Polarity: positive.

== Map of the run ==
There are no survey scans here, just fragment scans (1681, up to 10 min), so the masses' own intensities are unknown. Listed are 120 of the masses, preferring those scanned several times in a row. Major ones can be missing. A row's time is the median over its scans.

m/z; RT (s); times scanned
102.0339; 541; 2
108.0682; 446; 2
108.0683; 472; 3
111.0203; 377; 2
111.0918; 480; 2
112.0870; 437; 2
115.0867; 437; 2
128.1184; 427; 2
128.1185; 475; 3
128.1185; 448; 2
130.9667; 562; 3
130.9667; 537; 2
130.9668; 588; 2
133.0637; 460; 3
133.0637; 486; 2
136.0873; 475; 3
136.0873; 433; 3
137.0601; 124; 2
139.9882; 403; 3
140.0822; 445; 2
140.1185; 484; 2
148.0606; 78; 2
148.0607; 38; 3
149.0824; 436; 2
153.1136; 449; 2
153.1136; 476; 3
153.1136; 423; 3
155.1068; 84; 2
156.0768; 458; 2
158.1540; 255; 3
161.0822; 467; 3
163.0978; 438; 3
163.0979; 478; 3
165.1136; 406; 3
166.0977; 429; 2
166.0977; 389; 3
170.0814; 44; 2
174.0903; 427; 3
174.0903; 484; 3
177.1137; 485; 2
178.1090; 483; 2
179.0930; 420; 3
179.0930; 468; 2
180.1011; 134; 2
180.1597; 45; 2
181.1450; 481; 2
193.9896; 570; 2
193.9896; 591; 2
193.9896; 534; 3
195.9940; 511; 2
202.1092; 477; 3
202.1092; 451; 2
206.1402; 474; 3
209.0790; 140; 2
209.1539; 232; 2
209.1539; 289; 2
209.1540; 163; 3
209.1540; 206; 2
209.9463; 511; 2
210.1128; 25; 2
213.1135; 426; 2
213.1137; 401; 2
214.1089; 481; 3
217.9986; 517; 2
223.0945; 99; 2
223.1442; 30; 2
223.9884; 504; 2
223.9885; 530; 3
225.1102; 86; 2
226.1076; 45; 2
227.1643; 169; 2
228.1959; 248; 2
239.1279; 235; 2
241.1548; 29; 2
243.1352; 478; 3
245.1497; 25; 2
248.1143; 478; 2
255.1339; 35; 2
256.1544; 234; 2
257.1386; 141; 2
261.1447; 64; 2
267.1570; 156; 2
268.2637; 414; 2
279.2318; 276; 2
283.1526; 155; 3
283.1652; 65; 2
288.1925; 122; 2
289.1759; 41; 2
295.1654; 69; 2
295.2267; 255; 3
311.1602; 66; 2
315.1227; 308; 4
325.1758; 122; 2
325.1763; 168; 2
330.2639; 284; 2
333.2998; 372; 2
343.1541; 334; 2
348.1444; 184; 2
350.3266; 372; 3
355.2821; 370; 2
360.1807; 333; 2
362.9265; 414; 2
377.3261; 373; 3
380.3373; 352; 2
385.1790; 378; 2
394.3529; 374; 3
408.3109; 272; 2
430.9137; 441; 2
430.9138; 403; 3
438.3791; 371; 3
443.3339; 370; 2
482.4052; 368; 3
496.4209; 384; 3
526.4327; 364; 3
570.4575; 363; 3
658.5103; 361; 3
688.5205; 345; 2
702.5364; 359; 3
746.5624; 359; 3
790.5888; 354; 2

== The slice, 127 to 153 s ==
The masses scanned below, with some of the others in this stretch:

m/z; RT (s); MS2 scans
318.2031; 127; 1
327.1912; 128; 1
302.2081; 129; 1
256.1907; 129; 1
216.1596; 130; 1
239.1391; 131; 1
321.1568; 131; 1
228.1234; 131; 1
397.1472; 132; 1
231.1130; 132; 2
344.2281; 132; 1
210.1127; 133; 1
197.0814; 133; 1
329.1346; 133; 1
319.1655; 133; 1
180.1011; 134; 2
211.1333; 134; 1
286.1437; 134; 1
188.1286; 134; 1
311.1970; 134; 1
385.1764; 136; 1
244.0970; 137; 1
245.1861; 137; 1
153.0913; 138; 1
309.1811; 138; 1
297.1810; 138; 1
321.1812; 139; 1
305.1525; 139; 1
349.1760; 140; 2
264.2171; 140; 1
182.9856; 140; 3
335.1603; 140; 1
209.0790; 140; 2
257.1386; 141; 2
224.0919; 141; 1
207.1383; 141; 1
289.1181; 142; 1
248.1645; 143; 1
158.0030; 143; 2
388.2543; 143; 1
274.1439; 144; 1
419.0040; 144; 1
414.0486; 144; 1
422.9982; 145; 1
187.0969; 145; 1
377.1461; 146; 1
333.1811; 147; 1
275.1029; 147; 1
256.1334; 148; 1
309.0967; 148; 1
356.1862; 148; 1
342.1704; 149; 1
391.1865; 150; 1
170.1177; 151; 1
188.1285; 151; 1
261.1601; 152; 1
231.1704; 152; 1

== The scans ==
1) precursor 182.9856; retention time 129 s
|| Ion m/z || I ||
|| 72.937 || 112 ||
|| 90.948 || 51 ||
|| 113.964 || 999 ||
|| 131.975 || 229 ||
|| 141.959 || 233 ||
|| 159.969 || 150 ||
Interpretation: Likely inorganic or metal-containing ion.

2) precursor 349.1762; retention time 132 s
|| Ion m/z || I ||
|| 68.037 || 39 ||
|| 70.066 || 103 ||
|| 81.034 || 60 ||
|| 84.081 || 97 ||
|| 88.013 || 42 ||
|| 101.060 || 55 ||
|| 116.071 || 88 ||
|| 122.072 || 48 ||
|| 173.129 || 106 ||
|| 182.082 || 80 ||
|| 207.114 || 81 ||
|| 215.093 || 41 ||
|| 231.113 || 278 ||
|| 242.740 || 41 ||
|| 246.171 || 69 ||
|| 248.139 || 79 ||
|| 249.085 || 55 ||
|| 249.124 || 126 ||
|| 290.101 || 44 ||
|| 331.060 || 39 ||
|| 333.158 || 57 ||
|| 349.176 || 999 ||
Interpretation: Ion formula C18H25N2O5+; adduct and structure open. This scan alone may not settle the call.
Peak formulas, by exact mass: 349.176 C18H25N2O5+ precursor; 333.158 C18H23NO5+•; 249.124 C13H17N2O3+; 231.113 C13H15N2O2+; 207.114 C11H15N2O2+; 182.082 C9H12NO3+; 173.129 C8H17N2O2+; 122.072 C8H10O+•; 116.071 C5H10NO2+; 101.060 C5H9O2+; 84.081 C5H10N+; 81.034 C5H5O+; 70.066 C4H8N+

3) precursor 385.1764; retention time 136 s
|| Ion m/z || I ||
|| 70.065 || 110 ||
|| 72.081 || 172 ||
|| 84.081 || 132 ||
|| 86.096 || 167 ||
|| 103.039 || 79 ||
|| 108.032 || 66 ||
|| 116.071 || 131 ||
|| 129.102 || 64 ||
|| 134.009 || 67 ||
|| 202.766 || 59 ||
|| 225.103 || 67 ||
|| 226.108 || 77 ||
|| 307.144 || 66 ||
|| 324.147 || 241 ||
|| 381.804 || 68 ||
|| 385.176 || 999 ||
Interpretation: Ion formula probably C21H25N2O5+.
Peak formulas, by exact mass: 385.176 C21H25N2O5+ precursor; 324.147 C19H20N2O3+•; 307.144 C19H19N2O2+ loss of C2H6O3; 226.108 C11H16NO4+; 225.103 C14H13N2O+; 134.009 C3H4NO5+; 129.102 C6H13N2O+; 116.071 C5H10NO2+; 108.032 C5H4N2O+•; 103.039 C4H7O3+; 86.096 C5H12N+; 84.081 C5H10N+; 72.081 C4H10N+; 70.065 C4H8N+

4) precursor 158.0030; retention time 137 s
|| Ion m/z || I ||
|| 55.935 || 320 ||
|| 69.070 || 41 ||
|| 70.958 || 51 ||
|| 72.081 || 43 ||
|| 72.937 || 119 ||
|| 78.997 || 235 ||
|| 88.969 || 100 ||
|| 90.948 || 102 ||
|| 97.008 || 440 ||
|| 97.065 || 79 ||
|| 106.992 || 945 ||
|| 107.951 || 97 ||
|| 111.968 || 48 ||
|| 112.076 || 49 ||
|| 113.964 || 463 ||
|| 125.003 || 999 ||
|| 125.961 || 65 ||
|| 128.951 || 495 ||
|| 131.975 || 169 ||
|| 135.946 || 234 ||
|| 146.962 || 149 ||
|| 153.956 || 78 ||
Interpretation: Reads as iron adduct ion (FeC5H10O2+). This scan alone may not settle the call.

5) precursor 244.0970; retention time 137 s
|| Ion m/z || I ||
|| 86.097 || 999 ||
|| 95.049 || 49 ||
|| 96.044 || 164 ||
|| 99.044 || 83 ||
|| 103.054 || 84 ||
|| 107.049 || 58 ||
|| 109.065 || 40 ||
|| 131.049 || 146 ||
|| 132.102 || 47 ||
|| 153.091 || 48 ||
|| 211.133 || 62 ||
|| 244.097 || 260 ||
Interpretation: Ion formula probably C14H14NO3+.

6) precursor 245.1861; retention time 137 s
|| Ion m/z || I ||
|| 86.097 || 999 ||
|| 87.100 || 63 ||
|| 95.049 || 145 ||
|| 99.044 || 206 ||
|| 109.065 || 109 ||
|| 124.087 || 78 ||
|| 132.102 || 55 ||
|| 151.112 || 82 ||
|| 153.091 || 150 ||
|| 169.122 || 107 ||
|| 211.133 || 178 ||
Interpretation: Ion C12H25N2O3+, likely [M+H]+ of C12H24N2O3; structure open. Likely class: Carboxylic acids and derivatives.
Ranked candidates for C12H24N2O3 [M+H]+: H-Leu-Ile-OH, CCC(C)C(NC(=O)C(N)CC(C)C)C(=O)O, p=0.06; Leucylleucine, CC(C)CC(N)C(=O)NC(CC(C)C)C(=O)O, p=0.05; not listed, p=0.89
Peak formulas, by exact mass: 169.122 C10H17O2+ loss of C2H8N2O; 153.091 C9H13O2+; 151.112 C10H15O+; 132.102 C6H14NO2+; 109.065 C7H9O+; 99.044 C5H7O2+; 95.049 C6H7O+; 86.097 C5H12N+

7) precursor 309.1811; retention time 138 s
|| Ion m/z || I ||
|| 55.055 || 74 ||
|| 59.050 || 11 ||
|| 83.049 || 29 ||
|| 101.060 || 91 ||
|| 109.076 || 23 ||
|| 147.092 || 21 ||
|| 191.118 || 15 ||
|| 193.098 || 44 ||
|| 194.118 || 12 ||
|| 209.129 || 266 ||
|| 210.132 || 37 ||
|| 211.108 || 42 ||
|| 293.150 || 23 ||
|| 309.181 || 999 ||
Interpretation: Ion C16H25N2O4+, likely [M+H]+ of C16H24N2O4; structure open. This scan alone may not settle the call.
Peak formulas, by exact mass: 309.181 C16H25N2O4+ precursor; 293.150 C15H21N2O4+ loss of CH4; 211.108 C10H15N2O3+ loss of C6H10O; 209.129 C11H17N2O2+; 194.118 C11H16NO2+; 193.098 C10H13N2O2+; 191.118 C11H15N2O+; 147.092 C9H11N2+; 109.076 C6H9N2+; 101.060 C5H9O2+; 83.049 C5H7O+; 59.050 C3H7O+; 55.055 C4H7+

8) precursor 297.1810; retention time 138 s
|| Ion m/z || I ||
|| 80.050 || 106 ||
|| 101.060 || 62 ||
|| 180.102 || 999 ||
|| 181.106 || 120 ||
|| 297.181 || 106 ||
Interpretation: Ion formula probably C15H25N2O4+. This ion alone may not settle the call.
Peak formulas, by exact mass: 297.181 C15H25N2O4+ precursor; 180.102 C10H14NO2+; 101.060 C5H9O2+; 80.050 C5H6N+

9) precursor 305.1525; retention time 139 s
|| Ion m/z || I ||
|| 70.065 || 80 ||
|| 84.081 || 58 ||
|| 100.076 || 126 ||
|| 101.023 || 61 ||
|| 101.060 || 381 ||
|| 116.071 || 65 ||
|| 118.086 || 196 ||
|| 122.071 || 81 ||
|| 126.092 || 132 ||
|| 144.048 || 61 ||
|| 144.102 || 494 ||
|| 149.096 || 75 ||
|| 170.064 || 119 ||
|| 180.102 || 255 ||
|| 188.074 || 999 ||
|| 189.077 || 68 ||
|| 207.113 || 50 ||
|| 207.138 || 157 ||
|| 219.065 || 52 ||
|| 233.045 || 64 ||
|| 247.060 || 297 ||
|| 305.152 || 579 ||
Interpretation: Ion C13H25N2O4S+, likely [M+H]+ of C13H24N2O4S; structure open.
Peak formulas, by exact mass: 305.152 C13H25N2O4S+ precursor; 207.138 C13H19O2+; 207.113 C11H15N2O2+; 188.074 C8H14NO2S+; 180.102 C10H14NO2+; 170.064 C8H12NOS+; 149.096 C10H13O+; 144.102 C7H14NO2+; 144.048 C6H10NOS+; 126.092 C7H12NO+; 118.086 C5H12NO2+; 116.071 C5H10NO2+; 101.060 C5H9O2+; 101.023 C4H5O3+; 100.076 C5H10NO+; 84.081 C5H10N+; 70.065 C4H8N+

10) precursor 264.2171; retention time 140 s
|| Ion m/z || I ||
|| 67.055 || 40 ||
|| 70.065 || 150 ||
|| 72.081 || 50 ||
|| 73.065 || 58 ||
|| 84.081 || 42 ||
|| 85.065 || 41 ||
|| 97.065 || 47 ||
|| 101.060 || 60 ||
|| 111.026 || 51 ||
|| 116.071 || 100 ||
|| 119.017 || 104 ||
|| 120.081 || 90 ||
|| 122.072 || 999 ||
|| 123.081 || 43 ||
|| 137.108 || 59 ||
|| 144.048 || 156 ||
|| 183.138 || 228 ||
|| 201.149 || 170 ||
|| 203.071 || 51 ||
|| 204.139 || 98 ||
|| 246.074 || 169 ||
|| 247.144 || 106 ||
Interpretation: Ion formula probably C13H30NO4+. This scan alone may not settle the call.

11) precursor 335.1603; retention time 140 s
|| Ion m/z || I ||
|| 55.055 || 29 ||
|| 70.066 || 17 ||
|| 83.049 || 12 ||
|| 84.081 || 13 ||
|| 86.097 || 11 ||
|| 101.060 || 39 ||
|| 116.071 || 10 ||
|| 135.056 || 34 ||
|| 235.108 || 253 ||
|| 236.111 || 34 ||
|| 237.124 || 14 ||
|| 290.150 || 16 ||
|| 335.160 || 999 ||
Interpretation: Ion C17H23N2O5+, likely [M+H]+ of C17H22N2O5; structure open. This scan alone may not settle the call.
Peak formulas, by exact mass: 335.160 C17H23N2O5+ precursor; 237.124 C12H17N2O3+ loss of C5H6O2; 235.108 C12H15N2O3+; 135.056 C7H7N2O+; 116.071 C5H10NO2+; 101.060 C5H9O2+; 86.097 C5H12N+; 84.081 C5H10N+; 83.049 C5H7O+; 70.066 C4H8N+; 55.055 C4H7+

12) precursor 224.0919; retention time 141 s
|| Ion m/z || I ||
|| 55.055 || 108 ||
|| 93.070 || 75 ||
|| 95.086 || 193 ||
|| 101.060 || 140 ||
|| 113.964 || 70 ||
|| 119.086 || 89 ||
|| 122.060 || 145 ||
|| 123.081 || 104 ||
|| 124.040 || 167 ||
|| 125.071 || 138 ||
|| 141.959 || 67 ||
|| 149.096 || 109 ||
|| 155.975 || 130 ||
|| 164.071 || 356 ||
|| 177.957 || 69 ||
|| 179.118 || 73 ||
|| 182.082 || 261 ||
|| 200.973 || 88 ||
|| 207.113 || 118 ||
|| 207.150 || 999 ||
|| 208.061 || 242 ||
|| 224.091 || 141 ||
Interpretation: Ion C11H14NO4+, likely [M+H]+ of C11H13NO4; structure open.
Peak formulas, by exact mass: 224.091 C11H14NO4+ precursor; 208.061 C10H10NO4+ loss of CH4; 182.082 C9H12NO3+ loss of C2H2O; 164.071 C9H10NO2+ loss of C2H4O2; 149.096 C10H13O+ loss of CHNO3; 124.040 C6H6NO2+; 123.081 C8H11O+; 122.060 C7H8NO+; 119.086 C9H11+; 101.060 C5H9O2+; 95.086 C7H11+; 93.070 C7H9+; 55.055 C4H7+

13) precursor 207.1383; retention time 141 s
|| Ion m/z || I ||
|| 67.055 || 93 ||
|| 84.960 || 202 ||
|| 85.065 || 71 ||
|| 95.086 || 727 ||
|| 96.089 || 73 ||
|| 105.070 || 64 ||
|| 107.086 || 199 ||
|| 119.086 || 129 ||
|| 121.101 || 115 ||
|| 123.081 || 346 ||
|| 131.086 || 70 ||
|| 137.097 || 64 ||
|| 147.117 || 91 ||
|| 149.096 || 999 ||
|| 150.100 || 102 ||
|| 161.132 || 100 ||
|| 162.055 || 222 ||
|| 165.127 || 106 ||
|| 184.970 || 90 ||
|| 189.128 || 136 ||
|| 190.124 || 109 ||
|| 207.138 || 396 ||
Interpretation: Ion C13H19O2+, likely [M+H]+ of C13H18O2; structure open.
Ranked candidates for C13H18O2 [M+H]+: 3,5,5-trimethyl-4-[(E)-3-oxobut-1-enyl]cyclohex-3-en-1-one, CC(=O)C=CC1=C(C)CC(=O)CC1(C)C, p=0.07; 4-Oxo-b-ionone, CC(=O)C=CC1=C(C)C(=O)CCC1(C)C, p=0.03; not listed, p=0.90
Peak formulas, by exact mass: 207.138 C13H19O2+ precursor; 189.128 C13H17O+ loss of H2O; 165.127 C11H17O+ loss of C2H2O; 161.132 C12H17+ loss of CH2O2; 149.096 C10H13O+ loss of C3H6O; 147.117 C11H15+ loss of C2H4O2; 137.097 C9H13O+ loss of C4H6O; 131.086 C10H11+ loss of C3H8O2; 123.081 C8H11O+ loss of C5H8O; 121.101 C9H13+ loss of C4H6O2; 119.086 C9H11+ loss of C4H8O2; 107.086 C8H11+; 105.070 C8H9+; 95.086 C7H11+; 85.065 C5H9O+; 67.055 C5H7+

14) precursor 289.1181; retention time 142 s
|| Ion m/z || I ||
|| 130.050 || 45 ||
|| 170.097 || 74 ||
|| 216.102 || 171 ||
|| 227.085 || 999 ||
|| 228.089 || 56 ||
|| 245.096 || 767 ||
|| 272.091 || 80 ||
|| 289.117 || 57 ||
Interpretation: Ion C15H17N2O4+, likely [M+H]+ of C15H16N2O4; structure open. Much of the strong signal is not assigned to this ion.

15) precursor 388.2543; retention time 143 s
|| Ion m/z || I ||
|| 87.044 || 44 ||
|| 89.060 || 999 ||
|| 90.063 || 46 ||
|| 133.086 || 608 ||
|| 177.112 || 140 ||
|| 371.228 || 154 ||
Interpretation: Likely Octaethylene glycol, OCCOCCOCCOCCOCCOCCOCCOCCO (C16H34O9, [M+NH4]+).
Ranked candidates for C16H34O9 [M+NH4]+: Octaethylene glycol, OCCOCCOCCOCCOCCOCCOCCOCCO, p=0.90; not listed, p=0.10
Peak formulas, by exact mass: 371.228 C16H35O9+ loss of NH3; 177.112 C8H17O4+ (piece *CCOCCOCCOCCO); 133.086 C6H13O3+ (piece *CCOCCOCCO); 89.060 C4H9O2+ (piece *CCOCCO); 87.044 C4H7O2+

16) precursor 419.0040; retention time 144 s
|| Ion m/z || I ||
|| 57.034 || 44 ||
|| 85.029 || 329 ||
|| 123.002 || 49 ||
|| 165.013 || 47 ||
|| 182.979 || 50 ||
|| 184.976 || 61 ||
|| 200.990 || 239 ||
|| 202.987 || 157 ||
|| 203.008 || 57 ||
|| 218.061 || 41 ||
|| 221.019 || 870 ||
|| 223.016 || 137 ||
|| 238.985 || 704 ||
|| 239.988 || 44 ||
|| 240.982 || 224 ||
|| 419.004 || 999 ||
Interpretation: [M+Na]+ of C12H19Cl3O8; probably Sucralose, OCC1OC(OC2(CCl)OC(CCl)C(O)C2O)C(O)C(O)C1Cl or a near isomer.
Peak formulas, by exact mass: 419.004 C12H19Cl3NaO8+ precursor; 240.982 C11H7Cl2O2+; 238.985 C6H10Cl2NaO4+; 223.016 C11H8ClO3+; 221.019 C6H11ClNaO5+; 203.008 C6H9ClNaO4+; 85.029 C4H5O2+; 57.034 C3H5O+

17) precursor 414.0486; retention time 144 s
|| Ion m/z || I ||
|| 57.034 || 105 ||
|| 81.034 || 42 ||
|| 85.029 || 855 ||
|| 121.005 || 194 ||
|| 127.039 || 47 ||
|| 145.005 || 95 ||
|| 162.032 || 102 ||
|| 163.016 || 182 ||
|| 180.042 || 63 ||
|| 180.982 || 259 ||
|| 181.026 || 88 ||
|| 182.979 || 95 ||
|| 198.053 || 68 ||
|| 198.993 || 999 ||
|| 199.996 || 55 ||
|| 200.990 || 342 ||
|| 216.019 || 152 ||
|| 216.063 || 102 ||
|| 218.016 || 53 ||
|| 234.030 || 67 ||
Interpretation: Comes out with scan 16, and together they fit one molecule, C12H19Cl3O8, as [M+Na]+ there and [M+NH4]+ here. [M+NH4]+ of C12H19Cl3O8; probably Sucralose, OCC1OC(OC2(CCl)OC(CCl)C(O)C2O)C(O)C(O)C1Cl or a near isomer. Likely class: Organooxygen compounds.
Ranked candidates for C12H19Cl3O8 [M+NH4]+: Sucralose, OCC1OC(OC2(CCl)OC(CCl)C(O)C2O)C(O)C(O)C1Cl, p=0.46; OCC1OC(CCl)(OC2OC(CCl)C(Cl)C(O)C2O)C(O)C1O, p=0.08; OC1C(CCl)OC(OC2(CCl)OC(CCl)C(O)C2O)C(O)C1O, p=0.06; OCC1(OC2OC(CCl)C(Cl)C(O)C2O)OC(CCl)C(O)C1O, p=0.05; not listed, p=0.35
Peak formulas, by exact mass: 234.030 C6H14Cl2NO4+; 216.063 C6H15ClNO5+; 216.019 C6H12Cl2NO3+; 198.993 C6H9Cl2O3+; 198.053 C6H13ClNO4+; 181.026 C6H10ClO4+; 180.982 C6H7Cl2O2+; 180.042 C6H11ClNO3+; 163.016 C6H8ClO3+; 162.032 C6H9ClNO2+; 145.005 C6H6ClO2+; 127.039 C6H7O3+; 121.005 C4H6ClO2+; 85.029 C4H5O2+; 81.034 C5H5O+; 57.034 C3H5O+

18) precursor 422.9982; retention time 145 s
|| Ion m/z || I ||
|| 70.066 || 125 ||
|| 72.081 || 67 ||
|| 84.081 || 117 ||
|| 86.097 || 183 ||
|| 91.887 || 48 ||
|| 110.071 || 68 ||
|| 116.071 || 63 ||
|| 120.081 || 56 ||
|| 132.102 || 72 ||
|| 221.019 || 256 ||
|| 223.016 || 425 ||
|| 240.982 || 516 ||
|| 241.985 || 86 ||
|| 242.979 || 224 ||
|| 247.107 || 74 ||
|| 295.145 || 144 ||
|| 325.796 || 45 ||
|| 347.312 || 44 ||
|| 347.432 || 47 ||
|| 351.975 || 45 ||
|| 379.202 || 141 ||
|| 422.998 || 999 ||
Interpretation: By mass alone: 132.102 C6H14NO2+, 120.081 C8H10N+, 116.071 C5H10NO2+, 110.071 C5H8N3+, 86.097 C5H12N+, 84.081 C5H10N+, 72.081 C4H10N+, 70.066 C4H8N+. Possible markers: 86.097 (leucine or isoleucine immonium), 84.081 (lysine or pipecolate immonium), 70.066 (proline immonium). No confident formula. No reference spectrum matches.

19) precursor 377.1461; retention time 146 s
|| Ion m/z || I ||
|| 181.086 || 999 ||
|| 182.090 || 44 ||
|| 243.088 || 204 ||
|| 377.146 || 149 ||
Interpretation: Likely Riboflavin, Cc1cc2nc3c(=O)[nH]c(=O)nc-3n(CC(O)C(O)C(O)CO)c2cc1C (C17H20N4O6, [M+H]+). Likely class: Pteridines and derivatives.
Ranked candidates for C17H20N4O6 [M+H]+: Riboflavin, Cc1cc2nc3c(=O)[nH]c(=O)nc-3n(CC(O)C(O)C(O)CO)c2cc1C, p=0.70; Cc1cc2nc3[nH]c(=O)n(CC(O)C(O)C(O)CO)c(=O)c3nc2cc1C, p=0.11; Cc1cc2nc(-c3nnco3)c(=O)n(CC(O)C(O)C(O)CO)c2cc1C, p=0.07; Cc1cccc2c1nc1c(=O)n(C)c(=O)nc-1n2CC(O)C(O)C(O)CO, p=0.04; not listed, p=0.08
Peak formulas, by exact mass: 377.146 C17H21N4O6+ precursor; 243.088 C12H11N4O2+ (piece *n1c2nc(=O)[nH]c(=O)c-2nc2cc(C)c(C)cc21); 181.086 C10H13O3+

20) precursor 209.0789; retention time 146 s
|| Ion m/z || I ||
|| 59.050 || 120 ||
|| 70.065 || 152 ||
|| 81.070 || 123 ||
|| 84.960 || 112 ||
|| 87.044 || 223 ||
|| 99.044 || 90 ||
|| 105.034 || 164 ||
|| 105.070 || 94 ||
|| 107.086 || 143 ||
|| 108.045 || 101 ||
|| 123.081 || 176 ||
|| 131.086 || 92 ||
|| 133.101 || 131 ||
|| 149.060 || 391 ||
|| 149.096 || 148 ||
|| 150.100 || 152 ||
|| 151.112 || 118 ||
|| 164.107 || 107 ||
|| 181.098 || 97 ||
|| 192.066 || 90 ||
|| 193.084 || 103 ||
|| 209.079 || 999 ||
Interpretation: By mass alone: 123.081 C8H11O+, 107.086 C8H11+, 99.044 C5H7O2+, 87.044 C4H7O2+, 81.070 C6H9+, 70.065 C4H8N+, 59.050 C3H7O+. Possible markers: 70.065 (proline immonium). No confident formula. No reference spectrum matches.

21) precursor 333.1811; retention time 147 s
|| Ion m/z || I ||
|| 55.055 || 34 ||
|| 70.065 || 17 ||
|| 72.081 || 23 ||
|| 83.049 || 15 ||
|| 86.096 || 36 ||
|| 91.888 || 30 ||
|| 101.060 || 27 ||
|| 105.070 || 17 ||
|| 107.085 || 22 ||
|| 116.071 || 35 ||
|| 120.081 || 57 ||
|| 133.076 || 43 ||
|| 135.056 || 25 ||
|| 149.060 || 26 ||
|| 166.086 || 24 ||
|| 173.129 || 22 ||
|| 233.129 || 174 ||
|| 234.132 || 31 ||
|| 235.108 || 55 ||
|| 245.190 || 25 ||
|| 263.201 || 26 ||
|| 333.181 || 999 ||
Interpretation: Ion C18H25N2O4+, likely [M+H]+ of C18H24N2O4; structure open.
Peak formulas, by exact mass: 333.181 C18H25N2O4+ precursor; 245.190 C17H25O+ loss of CN2O3; 235.108 C12H15N2O3+ loss of C6H10O; 233.129 C13H17N2O2+; 173.129 C8H17N2O2+; 166.086 C9H12NO2+; 149.060 C9H9O2+; 135.056 C7H7N2O+; 133.076 C8H9N2+; 120.081 C8H10N+; 116.071 C5H10NO2+; 107.085 C8H11+; 105.070 C8H9+; 101.060 C5H9O2+; 86.096 C5H12N+; 83.049 C5H7O+; 72.081 C4H10N+; 70.065 C4H8N+; 55.055 C4H7+

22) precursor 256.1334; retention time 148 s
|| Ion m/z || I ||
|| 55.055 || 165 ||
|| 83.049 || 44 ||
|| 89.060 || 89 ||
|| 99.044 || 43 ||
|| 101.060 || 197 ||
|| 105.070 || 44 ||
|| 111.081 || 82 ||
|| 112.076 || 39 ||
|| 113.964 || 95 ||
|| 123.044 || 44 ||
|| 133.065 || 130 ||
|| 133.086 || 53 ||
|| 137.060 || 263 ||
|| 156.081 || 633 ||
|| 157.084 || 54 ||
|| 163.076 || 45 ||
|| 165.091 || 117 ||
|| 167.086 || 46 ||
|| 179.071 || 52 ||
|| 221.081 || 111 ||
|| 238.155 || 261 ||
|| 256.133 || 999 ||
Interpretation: Ion C16H18NO2+, likely [M]+ of C16H18NO2; structure open.
Ranked candidates for C16H18NO2 [M]+: O=C(O)CCCC[n+]1ccc(-c2ccccc2)cc1 (in silico), p=0.23; not listed, p=0.77
Peak formulas, by exact mass: 256.133 C16H18NO2+ precursor; 167.086 C13H11+ loss of C3H7NO2; 165.091 C10H13O2+ loss of C6H5N; 163.076 C10H11O2+ loss of C6H7N; 156.081 C11H10N+; 137.060 C8H9O2+; 133.065 C9H9O+; 123.044 C7H7O2+; 112.076 C6H10NO+; 111.081 C7H11O+; 105.070 C8H9+; 101.060 C5H9O2+; 99.044 C5H7O2+; 83.049 C5H7O+; 55.055 C4H7+

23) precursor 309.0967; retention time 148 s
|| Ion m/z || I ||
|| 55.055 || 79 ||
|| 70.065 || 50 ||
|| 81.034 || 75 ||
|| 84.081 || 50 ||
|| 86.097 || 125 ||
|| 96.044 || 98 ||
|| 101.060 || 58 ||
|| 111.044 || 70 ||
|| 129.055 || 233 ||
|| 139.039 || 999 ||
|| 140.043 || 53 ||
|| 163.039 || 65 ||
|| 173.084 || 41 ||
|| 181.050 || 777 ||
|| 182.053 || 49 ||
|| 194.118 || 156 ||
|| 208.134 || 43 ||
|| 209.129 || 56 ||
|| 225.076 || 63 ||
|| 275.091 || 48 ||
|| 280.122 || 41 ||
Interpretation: By mass alone: 139.039 C7H7O3+, 129.055 C6H9O3+, 111.044 C6H7O2+, 101.060 C5H9O2+, 96.044 C5H6NO+, 86.097 C5H12N+, 84.081 C5H10N+, 81.034 C5H5O+, 70.065 C4H8N+, 55.055 C4H7+. No confident formula. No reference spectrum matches.

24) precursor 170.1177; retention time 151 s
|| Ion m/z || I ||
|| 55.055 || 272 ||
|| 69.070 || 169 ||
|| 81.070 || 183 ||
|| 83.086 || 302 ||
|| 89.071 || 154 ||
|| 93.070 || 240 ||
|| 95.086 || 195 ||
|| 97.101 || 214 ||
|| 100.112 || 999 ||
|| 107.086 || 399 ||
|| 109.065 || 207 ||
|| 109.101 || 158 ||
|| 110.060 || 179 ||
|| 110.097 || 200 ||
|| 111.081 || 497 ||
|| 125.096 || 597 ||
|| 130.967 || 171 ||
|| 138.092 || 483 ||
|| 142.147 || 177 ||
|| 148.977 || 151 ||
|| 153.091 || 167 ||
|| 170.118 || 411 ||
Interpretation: Ion formula C9H16NO2+; adduct and structure open.
Peak formulas, by exact mass: 170.118 C9H16NO2+ precursor; 153.091 C9H13O2+ loss of NH3; 138.092 C8H12NO+ loss of CH4O; 125.096 C8H13O+ loss of CH3NO; 111.081 C7H11O+ loss of C2H5NO; 110.097 C7H12N+ loss of C2H4O2; 110.060 C6H8NO+ loss of C3H8O; 109.101 C8H13+ loss of CH3NO2; 109.065 C7H9O+ loss of C2H7NO; 107.086 C8H11+ loss of CH5NO2; 100.112 C6H14N+ loss of C3H2O2; 97.101 C7H13+ loss of C2H3NO2; 95.086 C7H11+ loss of C2H5NO2; 93.070 C7H9+ loss of C2H7NO2; 83.086 C6H11+ loss of C3H5NO2; 81.070 C6H9+ loss of C3H7NO2; 69.070 C5H9+; 55.055 C4H7+

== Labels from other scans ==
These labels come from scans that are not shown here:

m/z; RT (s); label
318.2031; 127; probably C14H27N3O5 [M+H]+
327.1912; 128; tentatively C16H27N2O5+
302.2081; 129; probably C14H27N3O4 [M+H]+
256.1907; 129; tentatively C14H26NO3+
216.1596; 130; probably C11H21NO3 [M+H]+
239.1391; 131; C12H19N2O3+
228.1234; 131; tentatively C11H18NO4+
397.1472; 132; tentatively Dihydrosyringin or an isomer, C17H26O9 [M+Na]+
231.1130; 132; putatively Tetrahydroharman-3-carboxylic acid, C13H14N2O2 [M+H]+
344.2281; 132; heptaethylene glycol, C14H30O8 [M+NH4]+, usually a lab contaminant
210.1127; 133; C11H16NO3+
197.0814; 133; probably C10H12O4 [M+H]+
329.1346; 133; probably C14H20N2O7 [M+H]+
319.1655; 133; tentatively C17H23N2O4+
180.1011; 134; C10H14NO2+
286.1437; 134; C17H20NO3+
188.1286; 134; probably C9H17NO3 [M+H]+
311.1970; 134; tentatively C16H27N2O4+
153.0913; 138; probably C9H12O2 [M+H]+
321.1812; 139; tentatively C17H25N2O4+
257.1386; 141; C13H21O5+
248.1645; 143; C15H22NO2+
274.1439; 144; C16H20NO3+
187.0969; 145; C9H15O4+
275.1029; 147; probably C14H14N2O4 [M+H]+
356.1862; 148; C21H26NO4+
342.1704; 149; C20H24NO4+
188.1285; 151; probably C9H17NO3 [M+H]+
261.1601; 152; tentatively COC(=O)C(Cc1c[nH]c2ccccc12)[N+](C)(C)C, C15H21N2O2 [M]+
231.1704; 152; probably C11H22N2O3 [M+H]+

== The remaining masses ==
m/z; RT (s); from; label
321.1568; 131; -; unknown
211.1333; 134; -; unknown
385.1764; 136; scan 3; tentatively C21H25N2O5+
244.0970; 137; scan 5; tentatively C14H14NO3+
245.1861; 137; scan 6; probably C12H24N2O3 [M+H]+
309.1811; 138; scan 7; probably C16H24N2O4 [M+H]+
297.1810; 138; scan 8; tentatively C15H25N2O4+
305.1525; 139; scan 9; probably C13H24N2O4S [M+H]+
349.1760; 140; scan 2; probably C18H25N2O5+
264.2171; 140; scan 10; tentatively C13H30NO4+
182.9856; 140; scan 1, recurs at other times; probably an inorganic or metal-containing ion (perhaps background, or a peak's tail)
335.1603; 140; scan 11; probably C17H22N2O5 [M+H]+
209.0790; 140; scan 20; unknown
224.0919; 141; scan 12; probably C11H13NO4 [M+H]+
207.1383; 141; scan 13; probably C13H18O2 [M+H]+
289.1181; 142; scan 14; probably C15H16N2O4 [M+H]+ (the spectrum may be mixed)
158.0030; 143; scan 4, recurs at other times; probably an iron adduct ion (perhaps background, or a peak's tail)
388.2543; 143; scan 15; likely Octaethylene glycol, C16H34O9 [M+NH4]+, usually a lab contaminant
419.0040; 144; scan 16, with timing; probably [M+Na]+ of the molecule that gives 414.0486 (likely Sucralose or an isomer)
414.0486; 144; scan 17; likely Sucralose or an isomer, C12H19Cl3O8 [M+NH4]+
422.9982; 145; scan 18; unknown
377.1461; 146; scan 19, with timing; likely Riboflavin, C17H20N4O6 [M+H]+, though it may just be [M+2Na-H]+ of the molecule that gives 333.1811 (C18H24N2O4)
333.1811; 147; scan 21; probably C18H24N2O4 [M+H]+
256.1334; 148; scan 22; probably C16H18NO2 [M]+
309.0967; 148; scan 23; unknown
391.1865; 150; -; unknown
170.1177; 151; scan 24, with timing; probably [M+H-H2O]+ of the molecule that gives 188.1285 (C9H17NO3)

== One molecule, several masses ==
- At 144 s, 2 masses probably come from one molecule, likely Sucralose or an isomer (C12H19Cl3O8): 414.0486 [M+NH4]+ and 419.0040 [M+Na]+.
- At 151 s, 2 masses probably come from one molecule, C9H17NO3: 188.1285 [M+H]+ and 170.1177 [M+H-H2O]+.